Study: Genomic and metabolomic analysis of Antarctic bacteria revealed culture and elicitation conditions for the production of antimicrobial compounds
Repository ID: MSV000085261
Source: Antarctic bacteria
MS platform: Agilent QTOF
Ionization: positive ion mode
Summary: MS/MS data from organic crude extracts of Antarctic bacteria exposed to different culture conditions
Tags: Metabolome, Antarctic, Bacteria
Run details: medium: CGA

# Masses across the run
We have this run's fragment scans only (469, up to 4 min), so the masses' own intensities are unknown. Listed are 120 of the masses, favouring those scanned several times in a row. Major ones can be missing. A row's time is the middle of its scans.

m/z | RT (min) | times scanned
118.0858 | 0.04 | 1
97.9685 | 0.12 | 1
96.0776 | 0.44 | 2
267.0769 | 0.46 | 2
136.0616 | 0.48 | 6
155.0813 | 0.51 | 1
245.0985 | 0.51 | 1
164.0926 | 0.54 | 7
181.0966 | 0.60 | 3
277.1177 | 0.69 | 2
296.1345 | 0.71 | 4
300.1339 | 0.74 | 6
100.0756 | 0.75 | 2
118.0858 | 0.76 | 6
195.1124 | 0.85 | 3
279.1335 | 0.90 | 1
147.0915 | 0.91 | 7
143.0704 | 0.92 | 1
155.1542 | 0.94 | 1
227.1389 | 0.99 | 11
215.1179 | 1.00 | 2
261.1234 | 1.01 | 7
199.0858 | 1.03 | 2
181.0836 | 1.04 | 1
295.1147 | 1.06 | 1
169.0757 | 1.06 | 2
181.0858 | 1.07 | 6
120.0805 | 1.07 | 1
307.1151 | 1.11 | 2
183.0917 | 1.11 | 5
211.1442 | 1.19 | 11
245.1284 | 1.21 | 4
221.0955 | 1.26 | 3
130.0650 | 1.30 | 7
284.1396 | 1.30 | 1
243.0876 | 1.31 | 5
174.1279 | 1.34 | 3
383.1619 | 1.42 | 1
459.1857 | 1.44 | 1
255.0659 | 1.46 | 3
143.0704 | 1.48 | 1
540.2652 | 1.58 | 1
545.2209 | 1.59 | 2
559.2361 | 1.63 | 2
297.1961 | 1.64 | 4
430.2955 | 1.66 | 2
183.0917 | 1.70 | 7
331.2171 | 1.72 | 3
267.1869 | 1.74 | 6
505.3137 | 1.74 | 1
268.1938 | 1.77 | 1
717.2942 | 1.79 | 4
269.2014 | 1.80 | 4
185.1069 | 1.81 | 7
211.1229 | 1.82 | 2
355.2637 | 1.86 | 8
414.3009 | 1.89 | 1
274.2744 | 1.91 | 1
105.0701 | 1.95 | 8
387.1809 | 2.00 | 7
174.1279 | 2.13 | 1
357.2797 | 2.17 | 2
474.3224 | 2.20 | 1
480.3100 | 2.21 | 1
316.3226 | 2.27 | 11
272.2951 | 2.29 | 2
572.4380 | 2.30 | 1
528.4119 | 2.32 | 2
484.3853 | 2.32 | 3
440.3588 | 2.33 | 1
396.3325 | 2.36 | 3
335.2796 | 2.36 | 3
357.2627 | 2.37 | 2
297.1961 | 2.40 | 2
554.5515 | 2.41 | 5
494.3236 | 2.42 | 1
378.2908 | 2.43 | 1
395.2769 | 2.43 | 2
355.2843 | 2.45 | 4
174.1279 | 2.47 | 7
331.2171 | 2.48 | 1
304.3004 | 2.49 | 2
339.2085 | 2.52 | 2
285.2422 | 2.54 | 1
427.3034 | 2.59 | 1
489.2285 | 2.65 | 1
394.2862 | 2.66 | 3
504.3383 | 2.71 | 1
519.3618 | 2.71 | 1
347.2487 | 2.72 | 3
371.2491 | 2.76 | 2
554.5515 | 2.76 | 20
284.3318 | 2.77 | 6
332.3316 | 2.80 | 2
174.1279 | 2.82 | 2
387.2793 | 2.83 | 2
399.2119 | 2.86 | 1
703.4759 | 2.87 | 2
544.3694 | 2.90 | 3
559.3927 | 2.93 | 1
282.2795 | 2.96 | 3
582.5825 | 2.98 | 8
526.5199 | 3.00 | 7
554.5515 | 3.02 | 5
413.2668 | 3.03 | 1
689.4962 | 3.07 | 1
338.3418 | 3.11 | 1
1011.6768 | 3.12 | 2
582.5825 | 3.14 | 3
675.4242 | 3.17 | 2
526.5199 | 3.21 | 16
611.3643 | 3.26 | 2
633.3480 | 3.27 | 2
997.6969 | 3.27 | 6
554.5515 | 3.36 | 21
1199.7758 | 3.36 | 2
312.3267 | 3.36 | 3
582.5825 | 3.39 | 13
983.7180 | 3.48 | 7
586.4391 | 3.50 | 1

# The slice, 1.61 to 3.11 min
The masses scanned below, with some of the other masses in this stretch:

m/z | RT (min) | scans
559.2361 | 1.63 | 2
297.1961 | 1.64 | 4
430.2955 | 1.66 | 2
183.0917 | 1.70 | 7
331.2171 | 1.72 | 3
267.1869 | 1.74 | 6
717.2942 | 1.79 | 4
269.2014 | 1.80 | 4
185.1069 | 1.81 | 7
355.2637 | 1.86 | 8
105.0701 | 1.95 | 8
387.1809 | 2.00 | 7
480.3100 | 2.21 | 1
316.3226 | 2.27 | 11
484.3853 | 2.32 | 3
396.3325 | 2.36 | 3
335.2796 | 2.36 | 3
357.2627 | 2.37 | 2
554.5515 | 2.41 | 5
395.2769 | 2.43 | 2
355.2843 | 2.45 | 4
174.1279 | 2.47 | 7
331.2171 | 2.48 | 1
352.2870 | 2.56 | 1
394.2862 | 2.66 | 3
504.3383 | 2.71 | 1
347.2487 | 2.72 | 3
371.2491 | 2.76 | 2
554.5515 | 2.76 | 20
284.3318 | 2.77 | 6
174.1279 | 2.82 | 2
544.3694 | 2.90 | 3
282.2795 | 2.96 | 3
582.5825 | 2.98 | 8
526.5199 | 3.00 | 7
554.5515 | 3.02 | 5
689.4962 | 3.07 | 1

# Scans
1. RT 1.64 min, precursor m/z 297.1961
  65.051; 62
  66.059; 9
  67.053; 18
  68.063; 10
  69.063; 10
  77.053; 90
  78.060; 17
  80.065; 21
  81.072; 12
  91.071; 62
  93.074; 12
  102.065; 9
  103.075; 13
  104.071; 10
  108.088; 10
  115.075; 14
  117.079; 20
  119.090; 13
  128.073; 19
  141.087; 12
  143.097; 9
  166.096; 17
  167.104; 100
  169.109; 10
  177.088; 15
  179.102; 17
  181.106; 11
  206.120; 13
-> The ion is C19H25N2O+. This scan alone may not settle the call. Some main peaks are unassigned, so the spectrum may be mixed.

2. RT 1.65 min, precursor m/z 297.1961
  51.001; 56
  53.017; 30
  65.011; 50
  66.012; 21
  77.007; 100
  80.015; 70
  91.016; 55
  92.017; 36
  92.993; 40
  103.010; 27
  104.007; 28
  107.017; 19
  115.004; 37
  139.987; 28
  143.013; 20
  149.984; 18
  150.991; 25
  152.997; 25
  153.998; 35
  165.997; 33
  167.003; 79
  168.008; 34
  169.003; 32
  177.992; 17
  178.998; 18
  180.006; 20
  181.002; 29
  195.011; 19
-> Tentative composition C19H25N2O+. This scan alone may not settle the call. Some main peaks are unassigned, so the spectrum may be mixed.

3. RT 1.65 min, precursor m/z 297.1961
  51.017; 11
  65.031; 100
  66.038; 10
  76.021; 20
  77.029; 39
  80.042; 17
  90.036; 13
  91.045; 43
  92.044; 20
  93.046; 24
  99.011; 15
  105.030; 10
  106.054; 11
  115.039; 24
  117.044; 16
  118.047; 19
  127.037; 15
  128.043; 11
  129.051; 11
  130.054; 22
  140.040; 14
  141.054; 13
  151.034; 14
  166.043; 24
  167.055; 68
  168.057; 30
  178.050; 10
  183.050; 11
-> Tentative composition C19H25N2O+. This scan alone may not settle the call. Some main peaks are unassigned, so the spectrum may be mixed.

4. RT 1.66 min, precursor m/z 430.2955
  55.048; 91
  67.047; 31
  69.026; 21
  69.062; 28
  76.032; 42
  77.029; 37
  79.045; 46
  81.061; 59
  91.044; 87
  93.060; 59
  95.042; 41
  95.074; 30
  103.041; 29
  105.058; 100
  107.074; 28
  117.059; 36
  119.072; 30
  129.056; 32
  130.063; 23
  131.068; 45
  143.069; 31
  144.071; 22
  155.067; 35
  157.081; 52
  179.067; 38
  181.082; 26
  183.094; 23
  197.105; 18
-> Tentative composition C26H40NO4+. This scan alone may not settle the call. Some main peaks are unassigned, so the spectrum may be mixed.

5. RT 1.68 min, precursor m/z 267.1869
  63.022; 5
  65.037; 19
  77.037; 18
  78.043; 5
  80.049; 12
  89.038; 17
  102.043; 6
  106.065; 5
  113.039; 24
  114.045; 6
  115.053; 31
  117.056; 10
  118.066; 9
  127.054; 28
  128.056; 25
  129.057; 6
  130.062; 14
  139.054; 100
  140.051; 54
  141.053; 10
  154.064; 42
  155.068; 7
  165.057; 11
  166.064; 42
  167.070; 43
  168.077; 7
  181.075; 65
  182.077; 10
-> Likely calcium adduct ion: CaC14H29NO+.

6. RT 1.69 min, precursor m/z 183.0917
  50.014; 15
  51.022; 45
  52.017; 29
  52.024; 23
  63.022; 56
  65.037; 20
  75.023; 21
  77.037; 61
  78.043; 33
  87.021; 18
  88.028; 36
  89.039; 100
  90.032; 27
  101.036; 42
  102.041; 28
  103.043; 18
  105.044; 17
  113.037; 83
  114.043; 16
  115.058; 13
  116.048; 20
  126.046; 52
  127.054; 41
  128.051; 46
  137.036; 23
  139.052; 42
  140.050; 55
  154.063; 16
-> The ion is C12H11N2+.
Peaks: 154.063 = C11H8N+ (CH3N lost); 140.050 = C10H6N+ (C2H5N lost); 139.052 = C11H7+ (CH4N2 lost); 127.054 = C10H7+ (C2H4N2 lost); 116.048 = C8H6N+ (C4H5N lost); 113.037 = C9H5+ (C3H6N2 lost); 105.044 = C6H5N2+ (C6H6 lost); 90.032 = C6H4N+ (C6H7N lost); 89.039 = C7H5+ (C5H6N2 lost); 77.037 = C6H5+; 65.037 = C5H5+; 63.022 = C5H3+; 52.017 = C3H2N+; 51.022 = C4H3+

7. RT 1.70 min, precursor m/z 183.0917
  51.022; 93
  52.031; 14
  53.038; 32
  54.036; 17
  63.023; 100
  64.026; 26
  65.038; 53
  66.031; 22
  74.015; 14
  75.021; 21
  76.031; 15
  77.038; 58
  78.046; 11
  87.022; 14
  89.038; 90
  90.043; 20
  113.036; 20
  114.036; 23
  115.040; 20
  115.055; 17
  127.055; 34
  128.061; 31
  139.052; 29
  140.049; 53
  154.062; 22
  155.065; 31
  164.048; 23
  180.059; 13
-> Ion C12H11N2+, likely [M+H]+ of C12H10N2; structure open.
Peaks: 140.049 = C10H6N+ (C2H5N lost); 139.052 = C11H7+ (CH4N2 lost); 127.055 = C10H7+ (C2H4N2 lost); 115.055 = C9H7+ (C3H4N2 lost); 89.038 = C7H5+ (C5H6N2 lost); 77.038 = C6H5+; 65.038 = C5H5+; 63.023 = C5H3+; 53.038 = C4H5+; 51.022 = C4H3+
Ranked candidates for C12H10N2 [M+H]+: 5,10-dihydrophenazine, c1ccc2c(c1)Nc1ccccc1N2: 7%; 9H-carbazol-3-amine, Nc1ccc2[nH]c3ccccc3c2c1: 5%; none of these: 88%

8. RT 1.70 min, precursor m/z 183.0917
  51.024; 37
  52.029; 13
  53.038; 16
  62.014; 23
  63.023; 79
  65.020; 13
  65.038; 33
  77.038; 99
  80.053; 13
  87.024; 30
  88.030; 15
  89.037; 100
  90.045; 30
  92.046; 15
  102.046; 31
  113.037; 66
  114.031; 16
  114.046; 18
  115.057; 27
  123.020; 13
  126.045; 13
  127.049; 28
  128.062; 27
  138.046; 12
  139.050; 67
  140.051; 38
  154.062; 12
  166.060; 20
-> Ion C12H11N2+, likely [M+H]+ of C12H10N2; structure open.
Peaks: 113.037 = C9H5+ (C3H6N2 lost); 89.037 = C7H5+ (C5H6N2 lost); 77.038 = C6H5+; 65.038 = C5H5+; 63.023 = C5H3+; 53.038 = C4H5+; 51.024 = C4H3+
Ranked candidates for C12H10N2 [M+H]+: 5,10-dihydrophenazine, c1ccc2c(c1)Nc1ccccc1N2: 7%; 9H-carbazol-3-amine, Nc1ccc2[nH]c3ccccc3c2c1: 5%; none of these: 88%

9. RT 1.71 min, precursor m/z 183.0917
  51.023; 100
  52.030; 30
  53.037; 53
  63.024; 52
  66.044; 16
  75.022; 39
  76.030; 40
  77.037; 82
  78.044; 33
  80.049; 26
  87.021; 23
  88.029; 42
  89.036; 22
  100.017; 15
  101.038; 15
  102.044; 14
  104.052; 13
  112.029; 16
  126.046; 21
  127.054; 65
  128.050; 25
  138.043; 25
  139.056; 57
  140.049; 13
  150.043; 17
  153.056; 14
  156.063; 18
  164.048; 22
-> Ion C12H11N2+, likely [M+H]+ of C12H10N2; structure open. This scan alone may not settle the call.
Peaks: 140.049 = C10H6N+ (C2H5N lost); 128.050 = C9H6N+ (C3H5N lost); 127.054 = C10H7+ (C2H4N2 lost); 101.038 = C8H5+ (C4H6N2 lost); 80.049 = C5H6N+; 77.037 = C6H5+; 63.024 = C5H3+; 53.037 = C4H5+; 51.023 = C4H3+
Ranked candidates for C12H10N2 [M+H]+: 5,10-dihydrophenazine, c1ccc2c(c1)Nc1ccccc1N2: 7%; 9H-carbazol-3-amine, Nc1ccc2[nH]c3ccccc3c2c1: 5%; none of these: 88%

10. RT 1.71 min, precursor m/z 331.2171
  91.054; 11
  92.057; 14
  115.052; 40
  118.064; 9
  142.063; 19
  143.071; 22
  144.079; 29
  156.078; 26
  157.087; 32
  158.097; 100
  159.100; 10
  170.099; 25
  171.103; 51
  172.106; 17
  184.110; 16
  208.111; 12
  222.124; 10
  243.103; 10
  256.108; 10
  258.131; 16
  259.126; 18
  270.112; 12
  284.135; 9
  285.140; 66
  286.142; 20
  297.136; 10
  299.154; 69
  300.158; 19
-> Tentatively CN1C(=CC2=[N+](C)c3ccccc3C2(C)C)C(C)(C)c2ccccc21 (C23H27N2, [M]+). Some main peaks are unassigned, so the spectrum may be mixed.

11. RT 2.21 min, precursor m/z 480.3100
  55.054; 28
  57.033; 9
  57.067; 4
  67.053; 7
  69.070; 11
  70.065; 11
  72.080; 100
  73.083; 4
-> Probably LPE 18:1, C23H46NO7P, as [M+H]+. This scan alone may not settle the call.
Peaks: 72.080 = C4H10N+; 70.065 = C4H8N+; 69.070 = C5H9+; 67.053 = C5H7+; 57.033 = C3H5O+; 55.054 = C4H7+

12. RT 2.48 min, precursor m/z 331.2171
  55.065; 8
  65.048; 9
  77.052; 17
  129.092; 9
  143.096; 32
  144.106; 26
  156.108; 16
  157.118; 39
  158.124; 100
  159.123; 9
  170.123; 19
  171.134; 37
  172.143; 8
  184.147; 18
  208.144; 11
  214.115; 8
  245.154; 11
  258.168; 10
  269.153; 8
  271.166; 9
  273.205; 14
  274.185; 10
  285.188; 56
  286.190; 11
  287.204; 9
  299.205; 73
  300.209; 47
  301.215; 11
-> The ion is C23H27N2+. This scan alone may not settle the call. Some main peaks are unassigned, so the spectrum may be mixed.

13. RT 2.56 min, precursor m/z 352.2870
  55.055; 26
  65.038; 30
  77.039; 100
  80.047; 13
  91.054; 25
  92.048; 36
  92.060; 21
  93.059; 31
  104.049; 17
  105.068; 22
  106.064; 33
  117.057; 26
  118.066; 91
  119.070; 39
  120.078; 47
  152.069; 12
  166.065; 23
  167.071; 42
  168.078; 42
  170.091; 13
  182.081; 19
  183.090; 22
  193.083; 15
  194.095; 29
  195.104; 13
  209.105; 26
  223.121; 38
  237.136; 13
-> Fragments with one fitting formula: 77.039 C6H5+, 55.055 C4H7+.

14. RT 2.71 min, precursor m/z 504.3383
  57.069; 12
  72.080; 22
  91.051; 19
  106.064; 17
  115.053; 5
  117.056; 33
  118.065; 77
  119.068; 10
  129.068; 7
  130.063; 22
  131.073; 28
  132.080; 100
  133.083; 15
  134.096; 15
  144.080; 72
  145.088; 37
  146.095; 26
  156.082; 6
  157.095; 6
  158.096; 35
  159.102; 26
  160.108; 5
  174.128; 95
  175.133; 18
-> Fragments with one fitting formula: 158.096 C11H12N+, 144.080 C10H10N+, 118.065 C8H8N+, 72.080 C4H10N+, 57.069 C4H9+.

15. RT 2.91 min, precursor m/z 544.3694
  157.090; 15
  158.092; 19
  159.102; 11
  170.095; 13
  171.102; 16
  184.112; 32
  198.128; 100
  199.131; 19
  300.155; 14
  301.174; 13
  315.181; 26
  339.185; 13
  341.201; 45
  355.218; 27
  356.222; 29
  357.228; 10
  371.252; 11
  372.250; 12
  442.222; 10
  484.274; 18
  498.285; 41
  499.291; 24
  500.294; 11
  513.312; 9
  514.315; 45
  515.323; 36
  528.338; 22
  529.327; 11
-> Tentative composition C38H46N3+.
Peaks: 528.338 = C37H42N3+ (CH4 lost); 514.315 = C36H40N3+ (C2H6 lost); 357.228 = C25H29N2+; 355.218 = C25H27N2+; 341.201 = C24H25N2+; 339.185 = C24H23N2+; 198.128 = C14H16N+; 184.112 = C13H14N+; 170.095 = C12H12N+
Ranked candidates for C38H45N3 [M+H]+: CC1=CC(C)(C)Nc2ccc(Cc3cc(Cc4ccc5c(c4)C(C)=CC(C)(C)N5)c4c(c3)C(C)=CC(C)(C)N4)cc21: 11%; CC1=CC(C)(C)Nc2ccc(C(C)(c3ccc4c(c3)C(C)=CC(C)(C)N4)c3ccc4c(c3)C(C)=CC(C)(C)N4)cc21 (in silico): 10%; none of these: 79%

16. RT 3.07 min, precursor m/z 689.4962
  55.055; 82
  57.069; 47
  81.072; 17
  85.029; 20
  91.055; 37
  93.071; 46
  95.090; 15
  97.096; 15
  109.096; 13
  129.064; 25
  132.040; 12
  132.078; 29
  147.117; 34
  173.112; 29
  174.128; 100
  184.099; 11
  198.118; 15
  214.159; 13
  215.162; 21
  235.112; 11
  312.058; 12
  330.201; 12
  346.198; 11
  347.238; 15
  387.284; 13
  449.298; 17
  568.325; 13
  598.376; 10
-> Fragments with one fitting formula: 174.128 C12H16N+, 147.117 C11H15+, 93.071 C7H9+, 91.055 C7H7+, 85.029 C4H5O2+, 57.069 C4H9+, 55.055 C4H7+.

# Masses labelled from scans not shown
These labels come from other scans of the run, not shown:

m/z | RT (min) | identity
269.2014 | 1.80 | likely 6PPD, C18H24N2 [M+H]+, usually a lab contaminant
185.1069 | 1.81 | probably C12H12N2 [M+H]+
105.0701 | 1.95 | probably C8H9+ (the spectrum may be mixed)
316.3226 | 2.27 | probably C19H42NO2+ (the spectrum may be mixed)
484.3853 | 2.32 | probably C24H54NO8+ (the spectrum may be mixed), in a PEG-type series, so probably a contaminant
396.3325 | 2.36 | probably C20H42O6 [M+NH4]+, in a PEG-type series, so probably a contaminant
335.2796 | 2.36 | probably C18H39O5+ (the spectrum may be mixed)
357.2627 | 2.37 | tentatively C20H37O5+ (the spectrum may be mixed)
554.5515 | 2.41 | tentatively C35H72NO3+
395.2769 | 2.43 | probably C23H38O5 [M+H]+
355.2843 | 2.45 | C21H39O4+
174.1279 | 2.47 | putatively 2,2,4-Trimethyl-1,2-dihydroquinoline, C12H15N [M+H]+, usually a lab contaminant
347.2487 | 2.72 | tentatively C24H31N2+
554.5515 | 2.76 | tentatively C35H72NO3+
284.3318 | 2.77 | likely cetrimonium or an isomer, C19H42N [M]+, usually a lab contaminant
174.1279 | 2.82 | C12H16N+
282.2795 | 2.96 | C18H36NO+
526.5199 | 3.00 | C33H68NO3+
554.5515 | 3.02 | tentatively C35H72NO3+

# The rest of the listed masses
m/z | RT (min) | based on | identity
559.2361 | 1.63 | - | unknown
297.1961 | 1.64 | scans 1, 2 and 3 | probably C19H25N2O+ (the spectrum may be mixed)
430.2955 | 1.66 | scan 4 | tentatively C26H40NO4+ (the spectrum may be mixed)
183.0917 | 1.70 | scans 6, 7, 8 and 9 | probably C12H10N2 [M+H]+
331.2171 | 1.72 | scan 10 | tentatively CN1C(=CC2=[N+](C)c3ccccc3C2(C)C)C(C)(C)c2ccccc21, C23H27N2 [M]+ (the spectrum may be mixed), usually a lab contaminant
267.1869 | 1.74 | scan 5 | probably a calcium adduct ion
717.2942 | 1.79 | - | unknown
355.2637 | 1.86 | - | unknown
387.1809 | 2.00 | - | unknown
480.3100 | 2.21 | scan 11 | likely LPE 18:1, C23H46NO7P [M+H]+
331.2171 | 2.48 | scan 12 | probably C23H27N2+ (the spectrum may be mixed)
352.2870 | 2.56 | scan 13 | unknown
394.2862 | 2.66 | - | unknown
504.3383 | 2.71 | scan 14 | unknown
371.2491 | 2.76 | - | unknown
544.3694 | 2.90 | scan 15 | tentatively C38H46N3+
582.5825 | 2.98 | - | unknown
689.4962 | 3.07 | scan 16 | unknown